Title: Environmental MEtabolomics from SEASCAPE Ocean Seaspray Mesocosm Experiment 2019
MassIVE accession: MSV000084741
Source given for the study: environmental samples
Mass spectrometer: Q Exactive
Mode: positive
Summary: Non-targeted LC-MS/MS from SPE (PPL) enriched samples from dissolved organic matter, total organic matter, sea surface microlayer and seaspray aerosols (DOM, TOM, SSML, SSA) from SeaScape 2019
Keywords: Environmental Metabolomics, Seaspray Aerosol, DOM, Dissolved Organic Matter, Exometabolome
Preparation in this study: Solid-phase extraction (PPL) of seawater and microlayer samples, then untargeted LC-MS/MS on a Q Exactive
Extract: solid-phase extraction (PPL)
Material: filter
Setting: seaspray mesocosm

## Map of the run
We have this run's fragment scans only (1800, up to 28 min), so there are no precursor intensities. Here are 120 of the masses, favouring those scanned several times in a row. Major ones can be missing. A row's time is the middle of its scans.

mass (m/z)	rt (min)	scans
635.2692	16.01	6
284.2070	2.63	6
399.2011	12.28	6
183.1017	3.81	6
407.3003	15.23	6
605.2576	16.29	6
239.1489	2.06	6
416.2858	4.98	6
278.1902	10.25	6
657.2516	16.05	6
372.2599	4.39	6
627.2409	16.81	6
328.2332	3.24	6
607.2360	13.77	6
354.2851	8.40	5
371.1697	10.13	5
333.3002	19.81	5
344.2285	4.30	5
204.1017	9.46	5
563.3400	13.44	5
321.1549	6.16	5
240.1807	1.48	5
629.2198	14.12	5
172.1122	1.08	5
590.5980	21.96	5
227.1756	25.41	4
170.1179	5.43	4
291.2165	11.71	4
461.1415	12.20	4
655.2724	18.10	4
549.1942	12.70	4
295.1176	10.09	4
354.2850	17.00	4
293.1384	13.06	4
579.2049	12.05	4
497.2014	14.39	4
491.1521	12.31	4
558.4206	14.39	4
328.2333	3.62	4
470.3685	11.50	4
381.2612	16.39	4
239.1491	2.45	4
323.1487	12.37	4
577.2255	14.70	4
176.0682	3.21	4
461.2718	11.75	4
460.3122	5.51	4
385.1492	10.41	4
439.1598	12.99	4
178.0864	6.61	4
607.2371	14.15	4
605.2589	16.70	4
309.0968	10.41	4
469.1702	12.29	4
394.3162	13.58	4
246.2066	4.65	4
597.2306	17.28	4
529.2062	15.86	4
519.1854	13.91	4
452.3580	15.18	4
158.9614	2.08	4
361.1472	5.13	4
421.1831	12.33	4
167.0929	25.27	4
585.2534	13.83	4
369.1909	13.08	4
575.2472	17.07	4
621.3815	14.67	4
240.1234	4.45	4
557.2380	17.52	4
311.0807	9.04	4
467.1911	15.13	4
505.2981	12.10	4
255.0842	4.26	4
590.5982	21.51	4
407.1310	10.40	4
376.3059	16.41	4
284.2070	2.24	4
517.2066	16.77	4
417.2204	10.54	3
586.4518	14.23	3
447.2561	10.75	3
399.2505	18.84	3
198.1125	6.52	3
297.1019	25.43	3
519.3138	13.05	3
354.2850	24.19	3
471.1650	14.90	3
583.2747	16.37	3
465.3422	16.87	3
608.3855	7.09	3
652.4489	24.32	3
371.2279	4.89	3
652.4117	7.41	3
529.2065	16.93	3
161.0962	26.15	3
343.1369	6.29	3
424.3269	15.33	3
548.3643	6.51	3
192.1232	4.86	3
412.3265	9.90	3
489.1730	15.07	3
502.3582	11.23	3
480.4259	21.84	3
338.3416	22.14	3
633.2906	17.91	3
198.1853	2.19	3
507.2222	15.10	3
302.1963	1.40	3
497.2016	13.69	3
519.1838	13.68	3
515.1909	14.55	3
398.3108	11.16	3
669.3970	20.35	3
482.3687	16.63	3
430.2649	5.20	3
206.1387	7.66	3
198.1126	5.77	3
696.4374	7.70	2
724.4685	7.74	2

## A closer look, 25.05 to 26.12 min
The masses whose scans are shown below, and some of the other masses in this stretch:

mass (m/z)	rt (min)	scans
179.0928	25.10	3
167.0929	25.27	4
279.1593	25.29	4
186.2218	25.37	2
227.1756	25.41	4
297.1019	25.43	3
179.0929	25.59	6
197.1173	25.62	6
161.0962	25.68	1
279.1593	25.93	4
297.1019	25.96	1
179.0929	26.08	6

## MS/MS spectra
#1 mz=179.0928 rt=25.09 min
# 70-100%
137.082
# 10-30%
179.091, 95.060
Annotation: Ion formula C8H11N4O+; adduct and structure open. (p = 1.00).
Peak assignments:
  95.060 = C5H7N2+ (loss of C3H4N2O)
  137.082 = C6H9N4+ (loss of C2H2O)
  179.091 = precursor

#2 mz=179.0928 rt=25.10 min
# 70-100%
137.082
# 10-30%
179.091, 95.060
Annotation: Ion formula C8H11N4O+; adduct and structure open. (p = 1.00).
Peak assignments:
  95.060 = C5H7N2+ (loss of C3H4N2O)
  137.082 = C6H9N4+ (loss of C2H2O)
  179.091 = precursor

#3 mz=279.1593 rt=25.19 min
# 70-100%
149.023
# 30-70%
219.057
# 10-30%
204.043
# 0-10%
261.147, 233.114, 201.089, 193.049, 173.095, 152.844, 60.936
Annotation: Likely formula C16H22O4 ([M+H]+, ion C16H23O4+). (p = 0.95). Likely class: Benzene and substituted derivatives.
Peak assignments:
  149.023 = C8H5O3+
  173.095 = C12H13O+
  193.049 = C10H9O4+ (loss of C6H14)
Possible structures for C16H22O4 [M+H]+ (probability):
  Octyl hydrogen phthalate, CCCCCCCCOC(=O)c1ccccc1C(=O)O (20%)
  Dibutyl phthalate, CCCCOC(=O)c1ccccc1C(=O)OCCCC (5%)
  Diisobutyl phthalate, CC(C)COC(=O)c1ccccc1C(=O)OCC(C)C (5%)
  other (70%)

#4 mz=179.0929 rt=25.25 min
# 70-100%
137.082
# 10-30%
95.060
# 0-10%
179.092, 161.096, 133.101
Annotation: Ion formula C8H11N4O+; adduct and structure open. (p = 1.00).
Peak assignments:
  95.060 = C5H7N2+ (loss of C3H4N2O)
  137.082 = C6H9N4+ (loss of C2H2O)
  179.092 = precursor

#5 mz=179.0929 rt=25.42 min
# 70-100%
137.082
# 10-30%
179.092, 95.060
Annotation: Ion formula C8H11N4O+; adduct and structure open. (p = 1.00).
Peak assignments:
  95.060 = C5H7N2+ (loss of C3H4N2O)
  137.082 = C6H9N4+ (loss of C2H2O)
  179.092 = precursor

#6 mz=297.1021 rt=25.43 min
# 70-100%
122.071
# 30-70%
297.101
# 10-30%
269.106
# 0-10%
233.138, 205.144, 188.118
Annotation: Ion formula C12H17N4O3S+; adduct and structure open. (p = 0.98). Likely class: Diazines.
Peak assignments:
  122.071 = C6H8N3+
  269.106 = C11H17N4O2S+ (loss of CO)
  297.101 = precursor

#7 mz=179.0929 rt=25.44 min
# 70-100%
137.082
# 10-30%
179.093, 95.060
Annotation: Ion formula C8H11N4O+; adduct and structure open. (p = 1.00).
Peak assignments:
  95.060 = C5H7N2+ (loss of C3H4N2O)
  137.082 = C6H9N4+ (loss of C2H2O)
  179.093 = precursor

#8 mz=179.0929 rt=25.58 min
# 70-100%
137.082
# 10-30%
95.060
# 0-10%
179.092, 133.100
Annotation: Ion formula C8H11N4O+; adduct and structure open. (p = 1.00).
Peak assignments:
  95.060 = C5H7N2+ (loss of C3H4N2O)
  137.082 = C6H9N4+ (loss of C2H2O)
  179.092 = precursor

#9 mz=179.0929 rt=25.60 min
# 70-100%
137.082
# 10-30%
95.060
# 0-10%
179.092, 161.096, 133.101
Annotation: Ion formula C8H11N4O+; adduct and structure open. (p = 1.00).
Peak assignments:
  95.060 = C5H7N2+ (loss of C3H4N2O)
  137.082 = C6H9N4+ (loss of C2H2O)
  179.092 = precursor

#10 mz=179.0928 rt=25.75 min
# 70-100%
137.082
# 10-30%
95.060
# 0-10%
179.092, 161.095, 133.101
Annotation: Likely formula C8H10N4O ([M+H]+, ion C8H11N4O+). (p = 0.90).
Peak assignments:
  95.060 = C5H7N2+ (loss of C3H4N2O)
  137.082 = C6H9N4+ (loss of C2H2O)
  179.092 = precursor

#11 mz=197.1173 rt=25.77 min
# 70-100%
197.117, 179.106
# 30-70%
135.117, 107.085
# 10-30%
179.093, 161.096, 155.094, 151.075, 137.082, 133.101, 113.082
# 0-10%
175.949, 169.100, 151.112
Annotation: Level 3: C11H16O3 | [M+H]+ | Loliolide or isomer | CC1(C)CC(O)CC2(C)OC(=O)C=C12.
Peak assignments:
  107.085 = C8H11+ (loss of C3H6O3)
  133.101 = C10H13+ (loss of CH2O2 + H2O)
  135.117 = C10H15+ (loss of CH2O3)
  151.075 = C9H11O2+ (loss of C2H6O)
  151.112 = C10H15O+ (loss of CH2O2)
  161.096 = C11H13O+ (loss of 2 H2O)
  179.106 = C11H15O2+ (loss of H2O)
  197.117 = precursor

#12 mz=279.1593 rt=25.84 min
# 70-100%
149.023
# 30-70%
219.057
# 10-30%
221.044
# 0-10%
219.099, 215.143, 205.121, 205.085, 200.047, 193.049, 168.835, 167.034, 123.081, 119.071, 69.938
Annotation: Likely formula C16H22O4 ([M+H]+, ion C16H23O4+). (p = 0.93). Likely class: Benzene and substituted derivatives.
Peak assignments:
  119.071 = C5H11O3+
  123.081 = C8H11O+
  149.023 = C8H5O3+
  167.034 = C8H7O4+
  193.049 = C10H9O4+ (loss of C6H14)
  205.085 = C12H13O3+ (loss of C4H10O)
  205.121 = C13H17O2+ (loss of C3H6O2)
  215.143 = C15H19O+ (loss of CH2O2 + H2O)
Possible structures for C16H22O4 [M+H]+ (probability):
  Dibutyl phthalate, CCCCOC(=O)c1ccccc1C(=O)OCCCC (21%)
  Diisobutyl phthalate, CC(C)COC(=O)c1ccccc1C(=O)OCC(C)C (5%)
  2-O-butan-2-yl 1-O-butyl benzene-1,2-dicarboxylate, CCCCOC(=O)c1ccccc1C(=O)OC(C)CC (4%)
  Octyl hydrogen phthalate, CCCCCCCCOC(=O)c1ccccc1C(=O)O (3%)
  other (67%)

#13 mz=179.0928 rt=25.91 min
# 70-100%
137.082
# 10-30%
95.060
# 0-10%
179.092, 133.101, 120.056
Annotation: Likely formula C8H10N4O ([M+H]+, ion C8H11N4O+). (p = 0.90).
Peak assignments:
  95.060 = C5H7N2+ (loss of C3H4N2O)
  137.082 = C6H9N4+ (loss of C2H2O)
  179.092 = precursor

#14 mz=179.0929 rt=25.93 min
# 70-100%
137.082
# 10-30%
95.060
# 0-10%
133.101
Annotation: Likely formula C8H10N4O ([M+H]+, ion C8H11N4O+). (p = 0.90).
Peak assignments:
  95.060 = C5H7N2+ (loss of C3H4N2O)
  137.082 = C6H9N4+ (loss of C2H2O)

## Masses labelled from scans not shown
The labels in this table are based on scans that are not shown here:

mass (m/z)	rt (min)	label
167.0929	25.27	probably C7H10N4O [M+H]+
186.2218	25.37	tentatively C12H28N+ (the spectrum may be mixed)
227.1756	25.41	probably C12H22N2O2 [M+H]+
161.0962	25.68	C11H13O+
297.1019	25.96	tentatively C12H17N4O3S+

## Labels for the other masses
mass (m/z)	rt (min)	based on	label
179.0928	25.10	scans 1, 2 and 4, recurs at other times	C8H11N4O+ (perhaps background, or a peak's tail)
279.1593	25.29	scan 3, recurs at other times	probably C16H22O4 [M+H]+ (perhaps background, or a peak's tail)
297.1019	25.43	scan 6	C12H17N4O3S+
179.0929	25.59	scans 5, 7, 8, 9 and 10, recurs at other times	probably C8H10N4O [M+H]+ (perhaps background, or a peak's tail)
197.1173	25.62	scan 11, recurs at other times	tentatively Loliolide or an isomer, C11H16O3 [M+H]+ (perhaps background, or a peak's tail)
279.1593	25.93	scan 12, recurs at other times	probably C16H22O4 [M+H]+ (perhaps background, or a peak's tail)
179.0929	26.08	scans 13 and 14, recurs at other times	probably C8H10N4O [M+H]+ (perhaps background, or a peak's tail)